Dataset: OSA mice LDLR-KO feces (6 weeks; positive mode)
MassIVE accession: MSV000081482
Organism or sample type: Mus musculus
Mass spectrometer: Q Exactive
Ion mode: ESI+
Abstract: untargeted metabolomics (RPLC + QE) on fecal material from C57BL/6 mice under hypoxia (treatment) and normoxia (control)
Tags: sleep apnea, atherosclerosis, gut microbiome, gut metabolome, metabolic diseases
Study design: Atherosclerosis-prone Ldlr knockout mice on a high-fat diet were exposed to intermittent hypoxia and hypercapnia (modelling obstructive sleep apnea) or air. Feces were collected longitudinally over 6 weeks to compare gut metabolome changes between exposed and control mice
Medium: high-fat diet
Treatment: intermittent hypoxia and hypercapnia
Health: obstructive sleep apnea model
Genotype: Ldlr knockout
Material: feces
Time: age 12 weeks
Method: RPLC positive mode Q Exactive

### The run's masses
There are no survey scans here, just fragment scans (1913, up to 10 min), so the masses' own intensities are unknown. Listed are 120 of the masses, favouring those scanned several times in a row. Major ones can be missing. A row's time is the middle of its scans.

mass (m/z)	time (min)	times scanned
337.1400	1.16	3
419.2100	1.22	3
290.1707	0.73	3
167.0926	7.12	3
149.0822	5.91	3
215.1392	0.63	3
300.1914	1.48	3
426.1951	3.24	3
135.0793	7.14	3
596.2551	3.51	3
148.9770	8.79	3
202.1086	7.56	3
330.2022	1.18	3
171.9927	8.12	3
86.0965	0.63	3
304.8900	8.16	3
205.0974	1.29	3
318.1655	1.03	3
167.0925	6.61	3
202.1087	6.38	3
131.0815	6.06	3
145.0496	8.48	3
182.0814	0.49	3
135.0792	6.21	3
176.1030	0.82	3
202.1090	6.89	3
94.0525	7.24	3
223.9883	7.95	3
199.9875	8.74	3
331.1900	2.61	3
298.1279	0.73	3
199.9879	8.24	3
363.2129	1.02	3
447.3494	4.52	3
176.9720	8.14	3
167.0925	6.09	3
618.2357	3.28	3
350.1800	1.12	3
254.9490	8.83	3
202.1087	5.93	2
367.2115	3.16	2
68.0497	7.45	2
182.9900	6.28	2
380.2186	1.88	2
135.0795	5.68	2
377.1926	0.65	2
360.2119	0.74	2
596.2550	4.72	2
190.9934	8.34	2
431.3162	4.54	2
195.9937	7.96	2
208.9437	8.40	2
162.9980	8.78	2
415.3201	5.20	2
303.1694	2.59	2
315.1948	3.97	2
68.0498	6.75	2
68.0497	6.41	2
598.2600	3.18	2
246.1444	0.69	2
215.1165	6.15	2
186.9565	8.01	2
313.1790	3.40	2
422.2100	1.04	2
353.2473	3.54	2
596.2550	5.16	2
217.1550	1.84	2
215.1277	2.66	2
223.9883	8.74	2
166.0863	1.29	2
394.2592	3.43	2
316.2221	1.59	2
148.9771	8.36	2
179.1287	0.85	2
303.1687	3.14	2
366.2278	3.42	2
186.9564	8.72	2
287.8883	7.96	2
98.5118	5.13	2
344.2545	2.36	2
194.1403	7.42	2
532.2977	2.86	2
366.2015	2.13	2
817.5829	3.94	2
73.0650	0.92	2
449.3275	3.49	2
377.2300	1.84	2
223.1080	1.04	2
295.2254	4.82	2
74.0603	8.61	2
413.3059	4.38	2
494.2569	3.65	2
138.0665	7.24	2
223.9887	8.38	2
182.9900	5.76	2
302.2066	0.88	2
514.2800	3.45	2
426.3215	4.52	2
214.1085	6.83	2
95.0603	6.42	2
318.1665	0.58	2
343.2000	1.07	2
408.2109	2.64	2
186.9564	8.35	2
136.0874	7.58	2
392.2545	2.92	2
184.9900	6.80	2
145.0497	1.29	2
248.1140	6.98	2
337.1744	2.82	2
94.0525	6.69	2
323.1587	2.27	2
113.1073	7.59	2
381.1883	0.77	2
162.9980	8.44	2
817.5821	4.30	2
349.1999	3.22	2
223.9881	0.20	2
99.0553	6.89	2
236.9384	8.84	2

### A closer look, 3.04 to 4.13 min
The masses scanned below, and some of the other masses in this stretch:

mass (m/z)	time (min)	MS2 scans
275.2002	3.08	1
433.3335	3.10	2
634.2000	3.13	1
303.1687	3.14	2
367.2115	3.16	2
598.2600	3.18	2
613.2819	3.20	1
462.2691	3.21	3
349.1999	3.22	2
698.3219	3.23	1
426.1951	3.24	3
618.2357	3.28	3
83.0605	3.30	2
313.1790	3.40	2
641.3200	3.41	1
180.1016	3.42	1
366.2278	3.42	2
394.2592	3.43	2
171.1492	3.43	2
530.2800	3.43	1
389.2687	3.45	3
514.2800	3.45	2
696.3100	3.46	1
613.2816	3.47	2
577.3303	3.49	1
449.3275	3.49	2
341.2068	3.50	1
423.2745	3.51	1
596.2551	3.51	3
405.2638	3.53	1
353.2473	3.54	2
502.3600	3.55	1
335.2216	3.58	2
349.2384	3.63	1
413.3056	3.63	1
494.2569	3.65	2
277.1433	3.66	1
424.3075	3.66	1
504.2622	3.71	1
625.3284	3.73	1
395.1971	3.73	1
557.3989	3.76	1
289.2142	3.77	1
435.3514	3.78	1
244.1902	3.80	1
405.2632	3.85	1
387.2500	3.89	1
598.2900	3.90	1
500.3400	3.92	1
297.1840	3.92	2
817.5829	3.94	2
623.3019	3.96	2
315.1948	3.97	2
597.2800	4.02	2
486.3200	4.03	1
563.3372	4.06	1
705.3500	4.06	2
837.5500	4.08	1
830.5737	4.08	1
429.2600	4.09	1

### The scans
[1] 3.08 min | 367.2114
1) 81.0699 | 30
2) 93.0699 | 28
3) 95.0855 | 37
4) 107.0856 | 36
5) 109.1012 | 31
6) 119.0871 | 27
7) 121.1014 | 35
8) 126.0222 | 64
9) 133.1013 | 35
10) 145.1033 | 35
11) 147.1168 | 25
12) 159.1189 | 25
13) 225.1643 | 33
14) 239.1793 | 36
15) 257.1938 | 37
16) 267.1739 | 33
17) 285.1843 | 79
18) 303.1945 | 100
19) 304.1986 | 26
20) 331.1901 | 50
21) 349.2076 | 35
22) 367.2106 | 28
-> Losses from the precursor: 2 H2O to 331.1901, CH2O2 + H2O to 303.1945. Small ions: 147.1168 C11H15+, 133.1013 C10H13+, 121.1014 C9H13+, 109.1012 C8H13+, 107.0856 C8H11+, 95.0855 C7H11+, 93.0699 C7H9+, 81.0699 C6H9+.

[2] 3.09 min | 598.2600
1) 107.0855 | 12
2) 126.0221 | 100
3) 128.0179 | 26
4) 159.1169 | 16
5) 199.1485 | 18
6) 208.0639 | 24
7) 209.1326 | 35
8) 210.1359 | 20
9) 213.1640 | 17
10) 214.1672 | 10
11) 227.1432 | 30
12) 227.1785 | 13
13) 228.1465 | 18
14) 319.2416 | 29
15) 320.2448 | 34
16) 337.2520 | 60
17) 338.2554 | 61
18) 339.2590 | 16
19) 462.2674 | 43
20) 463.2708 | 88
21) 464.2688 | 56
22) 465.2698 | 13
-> Tentative composition C26H46NO10S2+. The selected precursor is its M+2 isotope peak.

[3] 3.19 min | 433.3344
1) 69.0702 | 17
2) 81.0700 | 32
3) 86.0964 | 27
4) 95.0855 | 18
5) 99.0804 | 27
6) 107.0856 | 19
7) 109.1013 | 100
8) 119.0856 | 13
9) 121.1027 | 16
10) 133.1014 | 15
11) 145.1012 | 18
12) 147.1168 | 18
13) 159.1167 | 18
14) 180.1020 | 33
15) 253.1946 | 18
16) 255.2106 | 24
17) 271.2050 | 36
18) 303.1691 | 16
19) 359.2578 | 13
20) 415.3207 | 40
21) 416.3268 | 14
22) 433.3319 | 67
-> Small ions: 159.1167 C12H15+, 147.1168 C11H15+, 145.1012 C11H13+, 133.1014 C10H13+, 119.0856 C9H11+, 109.1013 C8H13+, 107.0856 C8H11+, 95.0855 C7H11+, 86.0964 C5H12N+, 81.0700 C6H9+, 69.0702 C5H9+.

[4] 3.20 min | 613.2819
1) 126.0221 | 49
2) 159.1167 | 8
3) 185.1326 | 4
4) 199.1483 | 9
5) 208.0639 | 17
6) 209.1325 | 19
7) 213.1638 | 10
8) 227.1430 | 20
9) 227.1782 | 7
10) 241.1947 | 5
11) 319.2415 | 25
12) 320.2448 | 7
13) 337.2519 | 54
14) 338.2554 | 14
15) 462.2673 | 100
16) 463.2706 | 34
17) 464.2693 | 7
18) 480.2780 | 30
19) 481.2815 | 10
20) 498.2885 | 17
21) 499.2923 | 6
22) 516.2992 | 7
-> [M+NH4]+ of C26H45NO10S2; a weak lead is 3-Sulfocholyltaurine, CC(CCC(=O)NCCS(=O)(=O)O)C1CCC2C3C(O)CC4CC(OS(=O)(=O)O)CCC4(C)C3CC(O)C12C or something close to it. Class: Steroids and steroid derivatives.
Possible structures for C26H45NO10S2 [M+NH4]+ (probability):
- 3-Sulfocholyltaurine, CC(CCC(=O)NCCS(=O)(=O)O)C1CCC2C3C(O)CC4CC(OS(=O)(=O)O)CCC4(C)C3CC(O)C12C: 28%
- CC(CCC(=O)NCCS(=O)(=O)O)C1CCC2C3C(OS(=O)(=O)O)CC4CC(O)CCC4(C)C3CC(O)C12C: 14%
- CC(CCC(=O)NCCS(=O)(=O)O)C1CCC2C3C(O)CC4CC(O)CCC4(C)C3CC(OS(=O)(=O)O)C12C (in silico): 3%
- not listed: 55%
Peak formulas, by exact mass:
- 516.2992 C26H46NO7S+ loss of H3NO3S
- 480.2780 C22H42NO10+
- 462.2673 C22H40NO9+
- 241.1947 C18H25+
- 227.1782 C17H23+
- 227.1430 C16H19O+
- 213.1638 C16H21+
- 208.0639 C7H14NO4S+
- 199.1483 C15H19+
- 185.1326 C14H17+
- 159.1167 C12H15+
- 126.0221 C2H8NO3S+

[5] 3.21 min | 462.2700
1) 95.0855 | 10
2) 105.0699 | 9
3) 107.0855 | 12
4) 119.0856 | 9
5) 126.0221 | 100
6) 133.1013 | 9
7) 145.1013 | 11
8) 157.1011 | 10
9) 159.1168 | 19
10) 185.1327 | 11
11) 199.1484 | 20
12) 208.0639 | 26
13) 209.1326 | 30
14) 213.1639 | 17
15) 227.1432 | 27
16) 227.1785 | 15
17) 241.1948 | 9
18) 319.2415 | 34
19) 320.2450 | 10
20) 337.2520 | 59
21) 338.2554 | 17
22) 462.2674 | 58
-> Tentative composition C26H40NO4S+.
Peak formulas, by exact mass:
- 462.2674 C26H40NO4S+ (precursor)
- 337.2520 C24H33O+
- 319.2415 C24H31+
- 241.1948 C18H25+
- 227.1785 C17H23+
- 227.1432 C16H19O+
- 213.1639 C16H21+
- 209.1326 C16H17+
- 208.0639 C7H14NO4S+
- 199.1484 C15H19+
- 185.1327 C14H17+
- 159.1168 C12H15+
- 157.1011 C12H13+
- 145.1013 C11H13+
- 133.1013 C10H13+
- 126.0221 C2H8NO3S+
- 119.0856 C9H11+
- 107.0855 C8H11+
- 105.0699 C8H9+
- 95.0855 C7H11+

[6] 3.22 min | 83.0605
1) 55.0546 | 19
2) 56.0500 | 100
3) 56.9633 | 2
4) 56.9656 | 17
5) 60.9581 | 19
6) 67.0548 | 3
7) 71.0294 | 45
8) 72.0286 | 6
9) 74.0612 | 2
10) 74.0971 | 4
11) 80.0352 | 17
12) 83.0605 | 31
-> Likely formula C4H6N2 ([M+H]+, ion C4H7N2+).

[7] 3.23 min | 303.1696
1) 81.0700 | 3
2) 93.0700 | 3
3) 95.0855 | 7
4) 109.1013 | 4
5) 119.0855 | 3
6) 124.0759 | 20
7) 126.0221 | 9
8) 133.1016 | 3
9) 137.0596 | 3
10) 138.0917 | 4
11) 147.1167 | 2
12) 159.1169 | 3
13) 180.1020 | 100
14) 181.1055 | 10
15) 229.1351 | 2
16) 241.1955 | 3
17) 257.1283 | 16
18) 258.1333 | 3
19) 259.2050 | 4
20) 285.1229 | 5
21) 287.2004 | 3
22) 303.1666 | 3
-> Tentative composition C17H23N2O3+.
Peak formulas, by exact mass:
- 257.1283 C15H17N2O2+ loss of C2H6O
- 180.1020 C10H14NO2+
- 138.0917 C8H12NO+
- 124.0759 C7H10NO+
- 109.1013 C8H13+
- 95.0855 C7H11+

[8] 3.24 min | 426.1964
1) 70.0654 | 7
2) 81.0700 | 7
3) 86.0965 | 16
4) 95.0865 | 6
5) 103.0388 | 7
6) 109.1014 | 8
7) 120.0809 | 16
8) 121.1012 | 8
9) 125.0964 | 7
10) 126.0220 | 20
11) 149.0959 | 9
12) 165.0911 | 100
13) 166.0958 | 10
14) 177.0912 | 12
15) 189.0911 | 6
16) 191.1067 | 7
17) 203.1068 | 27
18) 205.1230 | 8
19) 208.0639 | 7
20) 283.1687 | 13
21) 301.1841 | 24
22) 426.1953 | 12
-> Tentative composition C21H32NO6S+.
Peak formulas, by exact mass:
- 426.1953 C21H32NO6S+ (precursor)
- 301.1841 C16H29O3S+
- 283.1687 C19H23O2+
- 208.0639 C7H14NO4S+
- 205.1230 C13H17O2+
- 203.1068 C13H15O2+
- 191.1067 C12H15O2+
- 189.0911 C12H13O2+
- 177.0912 C11H13O2+
- 165.0911 C10H13O2+
- 149.0959 C10H13O+
- 126.0220 C2H8NO3S+
- 125.0964 C8H13O+
- 121.1012 C9H13+
- 120.0809 C8H10N+
- 109.1014 C8H13+
- 103.0388 C4H7O3+
- 95.0865 C7H11+
- 86.0965 C5H12N+
- 81.0700 C6H9+
- 70.0654 C4H8N+

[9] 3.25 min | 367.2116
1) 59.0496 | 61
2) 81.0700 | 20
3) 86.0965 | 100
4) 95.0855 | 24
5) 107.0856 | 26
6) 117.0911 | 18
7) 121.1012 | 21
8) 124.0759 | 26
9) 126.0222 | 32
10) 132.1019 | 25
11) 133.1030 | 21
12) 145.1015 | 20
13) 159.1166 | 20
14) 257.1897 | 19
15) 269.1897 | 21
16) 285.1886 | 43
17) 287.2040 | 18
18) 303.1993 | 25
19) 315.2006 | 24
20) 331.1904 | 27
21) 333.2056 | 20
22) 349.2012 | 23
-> Losses from the precursor: H2O to 349.2012, 2 H2O to 331.1904. Small ions: 159.1166 C12H15+, 145.1015 C11H13+, 121.1012 C9H13+, 107.0856 C8H11+, 95.0855 C7H11+, 86.0965 C5H12N+, 81.0700 C6H9+, 59.0496 C3H7O+.

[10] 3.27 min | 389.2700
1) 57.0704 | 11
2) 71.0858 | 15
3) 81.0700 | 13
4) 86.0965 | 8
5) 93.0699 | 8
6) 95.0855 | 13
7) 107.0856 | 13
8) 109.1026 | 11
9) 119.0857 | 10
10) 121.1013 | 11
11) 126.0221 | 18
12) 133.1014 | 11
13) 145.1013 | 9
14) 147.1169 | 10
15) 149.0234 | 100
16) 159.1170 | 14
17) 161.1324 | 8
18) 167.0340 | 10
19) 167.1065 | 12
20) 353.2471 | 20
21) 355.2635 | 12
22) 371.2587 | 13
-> Tentative composition C24H37O4+.
Possible structures for C24H36O4 [M+H]+ (probability):
- 3,12-Diketocholanic acid, CC(CCC(=O)O)C1CCC2C3CCC4CC(=O)CCC4(C)C3CC(=O)C12C: 11%
- not listed: 89%
Peak formulas, by exact mass:
- 371.2587 C24H35O3+ loss of H2O
- 353.2471 C24H33O2+ loss of 2 H2O
- 167.1065 C10H15O2+
- 167.0340 C8H7O4+
- 161.1324 C12H17+
- 159.1170 C12H15+
- 149.0234 C8H5O3+
- 147.1169 C11H15+
- 145.1013 C11H13+
- 133.1014 C10H13+
- 121.1013 C9H13+
- 119.0857 C9H11+
- 107.0856 C8H11+
- 95.0855 C7H11+
- 93.0699 C7H9+
- 81.0700 C6H9+
- 71.0858 C5H11+
- 57.0704 C4H9+

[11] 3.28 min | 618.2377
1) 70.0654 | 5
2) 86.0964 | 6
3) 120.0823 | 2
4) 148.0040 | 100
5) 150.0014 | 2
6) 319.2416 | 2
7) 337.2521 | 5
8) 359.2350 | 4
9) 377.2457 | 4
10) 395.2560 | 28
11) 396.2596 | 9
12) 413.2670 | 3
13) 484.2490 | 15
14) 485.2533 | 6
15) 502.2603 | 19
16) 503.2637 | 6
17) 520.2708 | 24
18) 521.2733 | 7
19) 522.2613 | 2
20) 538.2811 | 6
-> [M+Na]+ of C26H45NO10S2; a weak lead is 3-Sulfocholyltaurine, CC(CCC(=O)NCCS(=O)(=O)O)C1CCC2C3C(O)CC4CC(OS(=O)(=O)O)CCC4(C)C3CC(O)C12C or something close to it. Class: Steroids and steroid derivatives.
Possible structures for C26H45NO10S2 [M+Na]+ (probability):
- 3-Sulfocholyltaurine, CC(CCC(=O)NCCS(=O)(=O)O)C1CCC2C3C(O)CC4CC(OS(=O)(=O)O)CCC4(C)C3CC(O)C12C: 14%
- CC(CCC(=O)NCCS(=O)(=O)O)C1CCC2C3C(OS(=O)(=O)O)CC4CC(O)CCC4(C)C3CC(O)C12C: 9%
- CC(CCC(=O)NCCS(=O)(=O)O)C1CCC2C3C(OS(=O)(=O)O)C(O)C4CC(O)CCC4(C)C3CCC12C: 7%
- not listed: 70%
Peak formulas, by exact mass:
- 538.2811 C26H45NNaO7S+ loss of SO3
- 520.2708 C26H43NNaO6S+ loss of H2O4S
- 86.0964 C5H12N+
- 70.0654 C4H8N+

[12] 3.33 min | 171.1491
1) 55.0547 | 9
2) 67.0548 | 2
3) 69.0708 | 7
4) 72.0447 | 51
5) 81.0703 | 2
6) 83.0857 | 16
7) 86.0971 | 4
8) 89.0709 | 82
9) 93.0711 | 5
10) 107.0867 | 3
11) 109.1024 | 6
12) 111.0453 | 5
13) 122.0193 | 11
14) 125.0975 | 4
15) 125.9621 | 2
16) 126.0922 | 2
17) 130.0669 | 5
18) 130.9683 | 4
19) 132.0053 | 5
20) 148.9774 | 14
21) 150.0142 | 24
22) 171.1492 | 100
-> [M+H]+ of C9H18N2O; best candidate, uncertain: 3-Cyclohexyl-1,1-dimethylurea, CN(C)C(=O)NC1CCCCC1.
Possible structures for C9H18N2O [M+H]+ (probability):
- 3-Cyclohexyl-1,1-dimethylurea, CN(C)C(=O)NC1CCCCC1: 62%
- not listed: 38%
Peak formulas, by exact mass:
- 171.1492 C9H19N2O+ (precursor)
- 89.0709 C3H9N2O+ loss of C6H10
- 86.0971 C5H12N+ loss of C4H7NO
- 83.0857 C6H11+ loss of C3H8N2O
- 72.0447 C3H6NO+ loss of C6H13N
- 69.0708 C5H9+
- 55.0547 C4H7+

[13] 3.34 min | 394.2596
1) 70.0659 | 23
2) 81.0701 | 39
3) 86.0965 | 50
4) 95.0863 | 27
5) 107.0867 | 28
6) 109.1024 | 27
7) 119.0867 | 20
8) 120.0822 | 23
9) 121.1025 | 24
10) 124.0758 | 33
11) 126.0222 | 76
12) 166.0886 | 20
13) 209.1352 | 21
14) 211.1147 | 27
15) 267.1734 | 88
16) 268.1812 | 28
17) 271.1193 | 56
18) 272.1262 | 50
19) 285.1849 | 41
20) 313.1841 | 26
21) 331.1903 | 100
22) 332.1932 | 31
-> Tentative composition C22H36NO5+. A better scan would help confirm this.

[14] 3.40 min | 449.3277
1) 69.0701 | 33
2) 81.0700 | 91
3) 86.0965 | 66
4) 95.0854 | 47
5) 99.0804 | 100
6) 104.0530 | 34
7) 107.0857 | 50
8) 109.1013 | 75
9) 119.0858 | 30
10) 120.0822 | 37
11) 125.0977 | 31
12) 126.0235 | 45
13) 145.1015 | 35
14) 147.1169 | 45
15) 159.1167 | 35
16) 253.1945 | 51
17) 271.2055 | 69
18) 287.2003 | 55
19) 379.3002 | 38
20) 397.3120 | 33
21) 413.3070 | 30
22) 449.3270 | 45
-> Losses from the precursor: 2 H2O to 413.3070. Small ions: 159.1167 C12H15+, 147.1169 C11H15+, 145.1015 C11H13+, 119.0858 C9H11+, 109.1013 C8H13+, 107.0857 C8H11+, 95.0854 C7H11+, 86.0965 C5H12N+, 81.0700 C6H9+, 69.0701 C5H9+.

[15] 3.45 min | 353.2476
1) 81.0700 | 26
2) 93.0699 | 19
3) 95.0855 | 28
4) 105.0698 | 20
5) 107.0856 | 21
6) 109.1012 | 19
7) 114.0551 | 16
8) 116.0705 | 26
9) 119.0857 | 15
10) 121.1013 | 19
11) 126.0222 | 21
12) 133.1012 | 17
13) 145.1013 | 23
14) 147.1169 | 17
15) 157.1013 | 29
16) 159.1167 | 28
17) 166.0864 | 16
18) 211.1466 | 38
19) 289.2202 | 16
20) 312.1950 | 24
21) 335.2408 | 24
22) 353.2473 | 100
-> Small ions: 159.1167 C12H15+, 157.1013 C12H13+, 147.1169 C11H15+, 145.1013 C11H13+, 133.1012 C10H13+, 121.1013 C9H13+, 119.0857 C9H11+, 116.0705 C5H10NO2+, 114.0551 C5H8NO2+, 109.1012 C8H13+, 107.0856 C8H11+, 105.0698 C8H9+, 95.0855 C7H11+, 93.0699 C7H9+, 81.0700 C6H9+.

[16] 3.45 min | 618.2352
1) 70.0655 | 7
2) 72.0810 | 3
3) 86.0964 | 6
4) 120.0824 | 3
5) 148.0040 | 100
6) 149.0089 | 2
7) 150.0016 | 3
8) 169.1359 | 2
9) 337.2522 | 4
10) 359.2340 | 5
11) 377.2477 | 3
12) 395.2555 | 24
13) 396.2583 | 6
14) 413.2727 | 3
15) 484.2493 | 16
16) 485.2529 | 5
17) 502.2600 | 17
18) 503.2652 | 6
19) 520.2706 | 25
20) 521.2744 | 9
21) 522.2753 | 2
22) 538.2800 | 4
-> [M+Na]+ of C26H45NO10S2; a weak lead is 3-Sulfocholyltaurine, CC(CCC(=O)NCCS(=O)(=O)O)C1CCC2C3C(O)CC4CC(OS(=O)(=O)O)CCC4(C)C3CC(O)C12C or something close to it. Class: Steroids and steroid derivatives.
Possible structures for C26H45NO10S2 [M+Na]+ (probability):
- 3-Sulfocholyltaurine, CC(CCC(=O)NCCS(=O)(=O)O)C1CCC2C3C(O)CC4CC(OS(=O)(=O)O)CCC4(C)C3CC(O)C12C: 14%
- CC(CCC(=O)NCCS(=O)(=O)O)C1CCC2C3C(OS(=O)(=O)O)CC4CC(O)CCC4(C)C3CC(O)C12C: 9%
- CC(CCC(=O)NCCS(=O)(=O)O)C1CCC2C3C(OS(=O)(=O)O)C(O)C4CC(O)CCC4(C)C3CCC12C: 7%
- not listed: 70%
Peak formulas, by exact mass:
- 538.2800 C26H45NNaO7S+ loss of SO3
- 520.2706 C26H43NNaO6S+ loss of H2O4S
- 86.0964 C5H12N+
- 70.0655 C4H8N+

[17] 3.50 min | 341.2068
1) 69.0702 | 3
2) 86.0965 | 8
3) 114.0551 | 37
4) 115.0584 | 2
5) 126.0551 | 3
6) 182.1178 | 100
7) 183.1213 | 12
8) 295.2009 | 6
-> Likely formula C17H28N2O5 ([M+H]+, ion C17H29N2O5+). Class: Carboxylic acids and derivatives.
Peak formulas, by exact mass:
- 295.2009 C16H27N2O3+ loss of CH2O2
- 182.1178 C10H16NO2+
- 114.0551 C5H8NO2+
- 86.0965 C5H12N+

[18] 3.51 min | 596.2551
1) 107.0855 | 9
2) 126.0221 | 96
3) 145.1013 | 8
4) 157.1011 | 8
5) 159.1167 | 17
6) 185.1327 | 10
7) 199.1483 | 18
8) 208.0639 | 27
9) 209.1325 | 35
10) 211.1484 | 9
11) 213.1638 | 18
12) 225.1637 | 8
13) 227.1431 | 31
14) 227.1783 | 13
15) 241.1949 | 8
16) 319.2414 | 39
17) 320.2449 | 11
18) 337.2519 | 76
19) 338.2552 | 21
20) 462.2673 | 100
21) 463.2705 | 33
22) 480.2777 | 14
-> [M+H]+ of C26H45NO10S2; a weak lead is 3-Sulfocholyltaurine, CC(CCC(=O)NCCS(=O)(=O)O)C1CCC2C3C(O)CC4CC(OS(=O)(=O)O)CCC4(C)C3CC(O)C12C or something close to it. Class: Steroids and steroid derivatives.
Possible structures for C26H45NO10S2 [M+H]+ (probability):
- 3-Sulfocholyltaurine, CC(CCC(=O)NCCS(=O)(=O)O)C1CCC2C3C(O)CC4CC(OS(=O)(=O)O)CCC4(C)C3CC(O)C12C: 40%
- CC(CCC(=O)NCCS(=O)(=O)O)C1CCC2C3C(OS(=O)(=O)O)CC4CC(O)CCC4(C)C3CC(O)C12C: 13%
- CC(CCC(=O)NCCS(=O)(=O)O)C1CCC2C3C(OS(=O)(=O)O)C(O)C4CC(O)CCC4(C)C3CCC12C: 6%
- not listed: 41%
Peak formulas, by exact mass:
- 480.2777 C22H42NO10+
- 462.2673 C22H40NO9+
- 337.2519 C24H33O+
- 319.2414 C24H31+
- 241.1949 C18H25+
- 227.1783 C17H23+
- 227.1431 C16H19O+
- 225.1637 C17H21+
- 213.1638 C16H21+
- 211.1484 C16H19+
- 209.1325 C16H17+
- 208.0639 C7H14NO4S+
- 199.1483 C15H19+
- 185.1327 C14H17+
- 159.1167 C12H15+
- 157.1011 C12H13+
- 145.1013 C11H13+
- 126.0221 C2H8NO3S+
- 107.0855 C8H11+

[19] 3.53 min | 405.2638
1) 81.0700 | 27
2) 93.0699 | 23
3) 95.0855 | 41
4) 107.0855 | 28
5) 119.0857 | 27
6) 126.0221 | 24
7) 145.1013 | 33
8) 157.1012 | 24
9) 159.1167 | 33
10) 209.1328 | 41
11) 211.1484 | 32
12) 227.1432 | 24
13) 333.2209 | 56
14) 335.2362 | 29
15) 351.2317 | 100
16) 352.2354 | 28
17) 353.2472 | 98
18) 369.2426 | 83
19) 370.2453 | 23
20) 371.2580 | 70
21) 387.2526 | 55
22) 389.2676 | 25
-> Losses from the precursor: H2O to 387.2526, 2 H2O to 369.2426, 3 H2O to 351.2317. Small ions: 159.1167 C12H15+, 157.1012 C12H13+, 145.1013 C11H13+, 119.0857 C9H11+, 107.0855 C8H11+, 95.0855 C7H11+, 93.0699 C7H9+, 81.0700 C6H9+.

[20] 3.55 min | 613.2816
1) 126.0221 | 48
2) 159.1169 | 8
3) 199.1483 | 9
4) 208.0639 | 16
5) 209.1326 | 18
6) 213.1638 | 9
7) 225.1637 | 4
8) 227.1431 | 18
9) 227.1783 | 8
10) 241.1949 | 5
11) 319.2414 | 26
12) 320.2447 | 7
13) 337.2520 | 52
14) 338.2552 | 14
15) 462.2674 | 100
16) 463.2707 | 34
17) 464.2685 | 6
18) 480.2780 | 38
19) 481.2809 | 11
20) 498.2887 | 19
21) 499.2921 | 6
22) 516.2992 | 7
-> [M+NH4]+ of C26H45NO10S2; a weak lead is 3-Sulfocholyltaurine, CC(CCC(=O)NCCS(=O)(=O)O)C1CCC2C3C(O)CC4CC(OS(=O)(=O)O)CCC4(C)C3CC(O)C12C or something close to it. Class: Steroids and steroid derivatives.
Possible structures for C26H45NO10S2 [M+NH4]+ (probability):
- 3-Sulfocholyltaurine, CC(CCC(=O)NCCS(=O)(=O)O)C1CCC2C3C(O)CC4CC(OS(=O)(=O)O)CCC4(C)C3CC(O)C12C: 28%
- CC(CCC(=O)NCCS(=O)(=O)O)C1CCC2C3C(OS(=O)(=O)O)CC4CC(O)CCC4(C)C3CC(O)C12C: 14%
- CC(CCC(=O)NCCS(=O)(=O)O)C1CCC2C3C(O)CC4CC(O)CCC4(C)C3CC(OS(=O)(=O)O)C12C (in silico): 3%
- not listed: 55%
Peak formulas, by exact mass:
- 516.2992 C26H46NO7S+ loss of H3NO3S
- 498.2887 C23H48NO6S2+
- 480.2780 C22H42NO10+
- 464.2685 C22H42NO7S+
- 462.2674 C22H40NO9+
- 241.1949 C18H25+
- 227.1783 C17H23+
- 227.1431 C16H19O+
- 225.1637 C17H21+
- 213.1638 C16H21+
- 208.0639 C7H14NO4S+
- 199.1483 C15H19+
- 159.1169 C12H15+
- 126.0221 C2H8NO3S+

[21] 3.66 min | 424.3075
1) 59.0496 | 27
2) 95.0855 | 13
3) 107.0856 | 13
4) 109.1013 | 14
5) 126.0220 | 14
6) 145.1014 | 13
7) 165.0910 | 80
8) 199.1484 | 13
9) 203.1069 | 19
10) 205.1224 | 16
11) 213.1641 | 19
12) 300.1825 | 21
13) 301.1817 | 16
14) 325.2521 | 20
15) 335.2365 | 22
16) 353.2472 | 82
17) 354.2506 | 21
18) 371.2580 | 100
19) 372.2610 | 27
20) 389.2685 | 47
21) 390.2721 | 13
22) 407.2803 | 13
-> Ion formula C24H42NO5+; adduct and structure open. Class: Steroids and steroid derivatives.
Peak formulas, by exact mass:
- 407.2803 C24H39O5+ loss of NH3
- 389.2685 C24H37O4+ loss of H2O + NH3
- 371.2580 C24H35O3+ loss of 2 H2O + NH3
- 353.2472 C24H33O2+
- 335.2365 C24H31O+
- 325.2521 C23H33O+
- 300.1825 C15H26NO5+
- 213.1641 C16H21+
- 205.1224 C13H17O2+
- 203.1069 C13H15O2+
- 199.1484 C15H19+
- 165.0910 C10H13O2+
- 145.1014 C11H13+
- 109.1013 C8H13+
- 107.0856 C8H11+
- 95.0855 C7H11+
- 59.0496 C3H7O+

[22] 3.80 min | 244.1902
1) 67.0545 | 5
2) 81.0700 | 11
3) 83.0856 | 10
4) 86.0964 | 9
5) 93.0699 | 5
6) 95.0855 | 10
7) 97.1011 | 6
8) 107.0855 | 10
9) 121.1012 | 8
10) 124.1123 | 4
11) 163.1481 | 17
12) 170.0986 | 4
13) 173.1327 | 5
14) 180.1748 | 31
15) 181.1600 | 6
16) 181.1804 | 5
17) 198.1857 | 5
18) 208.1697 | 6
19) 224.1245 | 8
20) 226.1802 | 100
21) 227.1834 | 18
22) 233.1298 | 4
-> Likely formula C13H25NO3 ([M+H]+, ion C13H26NO3+). Class: Fatty Acyls.
Possible structures for C13H25NO3 [M+H]+ (probability):
- 13-amino-13-oxotridecanoic acid, NC(=O)CCCCCCCCCCCC(=O)O (in silico): 21%
- not listed: 79%
Peak formulas, by exact mass:
- 226.1802 C13H24NO2+ loss of H2O
- 208.1697 C13H22NO+ loss of 2 H2O
- 198.1857 C12H24NO+ loss of CH2O2
- 180.1748 C12H22N+ loss of CH2O2 + H2O
- 173.1327 C13H17+
- 163.1481 C12H19+
- 124.1123 C8H14N+
- 121.1012 C9H13+
- 107.0855 C8H11+
- 97.1011 C7H13+
- 95.0855 C7H11+
- 93.0699 C7H9+
- 86.0964 C5H12N+
- 83.0856 C6H11+
- 81.0700 C6H9+
- 67.0545 C5H7+

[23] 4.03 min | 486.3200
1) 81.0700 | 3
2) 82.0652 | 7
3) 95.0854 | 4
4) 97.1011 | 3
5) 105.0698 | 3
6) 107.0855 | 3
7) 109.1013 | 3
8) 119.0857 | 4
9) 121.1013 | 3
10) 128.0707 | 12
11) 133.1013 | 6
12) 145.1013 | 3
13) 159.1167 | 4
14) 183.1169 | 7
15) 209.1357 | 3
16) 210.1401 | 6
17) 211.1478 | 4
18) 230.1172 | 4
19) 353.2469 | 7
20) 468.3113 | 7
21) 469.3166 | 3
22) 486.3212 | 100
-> Ion formula C29H44NO5+; adduct and structure open.
Peak formulas, by exact mass:
- 486.3212 C29H44NO5+ (precursor)
- 468.3113 C29H42NO4+ loss of H2O
- 353.2469 C24H33O2+
- 230.1172 C14H16NO2+
- 211.1478 C16H19+
- 210.1401 C16H18+•
- 183.1169 C14H15+
- 159.1167 C12H15+
- 145.1013 C11H13+
- 133.1013 C10H13+
- 128.0707 C6H10NO2+
- 121.1013 C9H13+
- 119.0857 C9H11+
- 109.1013 C8H13+
- 107.0855 C8H11+
- 105.0698 C8H9+
- 97.1011 C7H13+
- 95.0854 C7H11+
- 82.0652 C5H8N+
- 81.0700 C6H9+

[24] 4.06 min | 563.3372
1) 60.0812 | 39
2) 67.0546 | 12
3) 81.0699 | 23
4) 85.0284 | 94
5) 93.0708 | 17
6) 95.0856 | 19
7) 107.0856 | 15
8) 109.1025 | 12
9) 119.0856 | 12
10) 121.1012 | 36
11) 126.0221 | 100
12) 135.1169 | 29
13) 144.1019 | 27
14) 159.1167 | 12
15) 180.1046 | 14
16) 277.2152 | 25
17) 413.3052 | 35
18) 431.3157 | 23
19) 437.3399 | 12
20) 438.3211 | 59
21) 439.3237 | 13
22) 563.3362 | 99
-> Likely formula C27H50N2O8S ([M+H]+, ion C27H51N2O8S+).
Possible structures for C27H50N2O8S [M+H]+ (probability):
- C[N+](C)(C)CC(CC(=O)[O-])OC(=O)CCCCCCCC=CCCCCCCCC(=O)NCCS(=O)(=O)O (in silico): 19%
- not listed: 81%
Peak formulas, by exact mass:
- 563.3362 C27H51N2O8S+ (precursor)
- 438.3211 C25H44NO5+
- 277.2152 C18H29O2+
- 180.1046 C7H18NO2S+
- 159.1167 C12H15+
- 144.1019 C7H14NO2+
- 135.1169 C10H15+
- 126.0221 C2H8NO3S+
- 121.1012 C9H13+
- 119.0856 C9H11+
- 107.0856 C8H11+
- 95.0856 C7H11+
- 93.0708 C7H9+
- 85.0284 C4H5O2+
- 81.0699 C6H9+
- 67.0546 C5H7+
- 60.0812 C3H10N+

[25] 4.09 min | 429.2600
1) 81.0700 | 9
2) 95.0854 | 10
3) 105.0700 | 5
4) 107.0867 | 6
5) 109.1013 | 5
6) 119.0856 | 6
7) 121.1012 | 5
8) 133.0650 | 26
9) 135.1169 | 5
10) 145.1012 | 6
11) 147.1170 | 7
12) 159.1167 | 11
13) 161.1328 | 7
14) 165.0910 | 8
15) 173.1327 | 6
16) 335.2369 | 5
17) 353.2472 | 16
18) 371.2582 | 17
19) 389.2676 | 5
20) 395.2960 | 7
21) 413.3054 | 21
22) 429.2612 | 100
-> Likely formula C24H38O5 ([M+Na]+, ion C24H38NaO5+). Class: Steroids and steroid derivatives.
Possible structures for C24H38O5 [M+Na]+ (probability):
- 3alpha,6beta,7beta-Trihydroxy-5beta-chol-22-en-24-oic Acid, CC(C=CC(=O)O)C1CCC2C3C(O)C(O)C4CC(O)CCC4(C)C3CCC12C: 9%
- 7-Ketodeoxycholic acid, CC(CCC(=O)O)C1CCC2C3C(=O)CC4CC(O)CCC4(C)C3CC(O)C12C: 9%
- not listed: 82%
Peak formulas, by exact mass:
- 429.2612 C24H38NaO5+ (precursor)
- 173.1327 C13H17+
- 165.0910 C10H13O2+
- 161.1328 C12H17+
- 159.1167 C12H15+
- 147.1170 C11H15+
- 145.1012 C11H13+
- 135.1169 C10H15+
- 133.0650 C9H9O+
- 121.1012 C9H13+
- 119.0856 C9H11+
- 109.1013 C8H13+
- 105.0700 C8H9+
- 95.0854 C7H11+
- 81.0700 C6H9+

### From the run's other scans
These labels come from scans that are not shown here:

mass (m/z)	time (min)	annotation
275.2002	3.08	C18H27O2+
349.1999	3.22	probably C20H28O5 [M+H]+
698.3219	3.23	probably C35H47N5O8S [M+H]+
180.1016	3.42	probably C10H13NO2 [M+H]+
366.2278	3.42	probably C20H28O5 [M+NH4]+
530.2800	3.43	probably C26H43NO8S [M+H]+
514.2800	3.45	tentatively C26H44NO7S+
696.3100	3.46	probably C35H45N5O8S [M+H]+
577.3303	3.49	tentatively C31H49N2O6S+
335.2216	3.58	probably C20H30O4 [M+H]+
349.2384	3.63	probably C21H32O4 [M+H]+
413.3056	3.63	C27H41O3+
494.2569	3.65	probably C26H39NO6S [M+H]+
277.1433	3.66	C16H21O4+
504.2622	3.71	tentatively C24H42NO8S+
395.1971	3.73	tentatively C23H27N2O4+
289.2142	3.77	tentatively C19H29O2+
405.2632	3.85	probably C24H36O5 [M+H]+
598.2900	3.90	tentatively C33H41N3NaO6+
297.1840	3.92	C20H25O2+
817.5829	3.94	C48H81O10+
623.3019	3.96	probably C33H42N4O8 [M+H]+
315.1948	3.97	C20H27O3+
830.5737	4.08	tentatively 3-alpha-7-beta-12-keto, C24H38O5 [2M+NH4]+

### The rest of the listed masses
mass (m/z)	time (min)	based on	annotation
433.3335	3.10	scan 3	unknown
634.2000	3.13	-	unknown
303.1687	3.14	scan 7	tentatively C17H23N2O3+
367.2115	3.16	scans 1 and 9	unknown
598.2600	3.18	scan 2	perhaps an isotope peak of C26H46NO10S2+
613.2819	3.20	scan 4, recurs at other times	tentatively 3-Sulfocholyltaurine or an isomer, C26H45NO10S2 [M+NH4]+ (perhaps background, or a peak's tail)
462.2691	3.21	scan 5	tentatively C26H40NO4S+
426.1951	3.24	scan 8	tentatively C21H32NO6S+
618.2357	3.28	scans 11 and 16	tentatively 3-Sulfocholyltaurine or an isomer, C26H45NO10S2 [M+Na]+
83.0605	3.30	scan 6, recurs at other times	probably C4H6N2 [M+H]+ (perhaps background, or a peak's tail)
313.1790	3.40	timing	probably [M+H-2H2O]+ of the molecule that gives 366.2278 (C20H28O5)
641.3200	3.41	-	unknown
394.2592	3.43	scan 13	tentatively C22H36NO5+
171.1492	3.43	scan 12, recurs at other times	tentatively 3-Cyclohexyl-1,1-dimethylurea, C9H18N2O [M+H]+ (perhaps background, or a peak's tail)
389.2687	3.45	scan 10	tentatively C24H37O4+
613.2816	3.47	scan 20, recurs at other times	tentatively 3-Sulfocholyltaurine or an isomer, C26H45NO10S2 [M+NH4]+ (perhaps background, or a peak's tail)
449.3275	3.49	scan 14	unknown
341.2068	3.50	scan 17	probably C17H28N2O5 [M+H]+
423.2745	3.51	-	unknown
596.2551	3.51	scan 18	tentatively 3-Sulfocholyltaurine or an isomer, C26H45NO10S2 [M+H]+
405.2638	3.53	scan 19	unknown
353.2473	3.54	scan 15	unknown
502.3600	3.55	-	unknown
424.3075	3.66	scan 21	C24H42NO5+
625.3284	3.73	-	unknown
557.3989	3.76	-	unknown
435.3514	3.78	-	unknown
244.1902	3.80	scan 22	probably C13H25NO3 [M+H]+
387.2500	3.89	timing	probably [M+H-H2O]+ of the molecule that gives 405.2632 (C24H36O5)
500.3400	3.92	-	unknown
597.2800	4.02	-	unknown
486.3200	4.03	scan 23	C29H44NO5+
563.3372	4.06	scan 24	probably C27H50N2O8S [M+H]+
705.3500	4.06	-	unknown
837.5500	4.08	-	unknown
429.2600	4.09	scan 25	probably C24H38O5 [M+Na]+

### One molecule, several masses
- At 3.42 min, 2 masses probably come from one molecule, C20H28O5: 366.2278 [M+NH4]+ and 313.1790 [M+H-2H2O]+.
- At 3.85 min, 2 masses probably come from one molecule, C24H36O5: 405.2632 [M+H]+ and 387.2500 [M+H-H2O]+.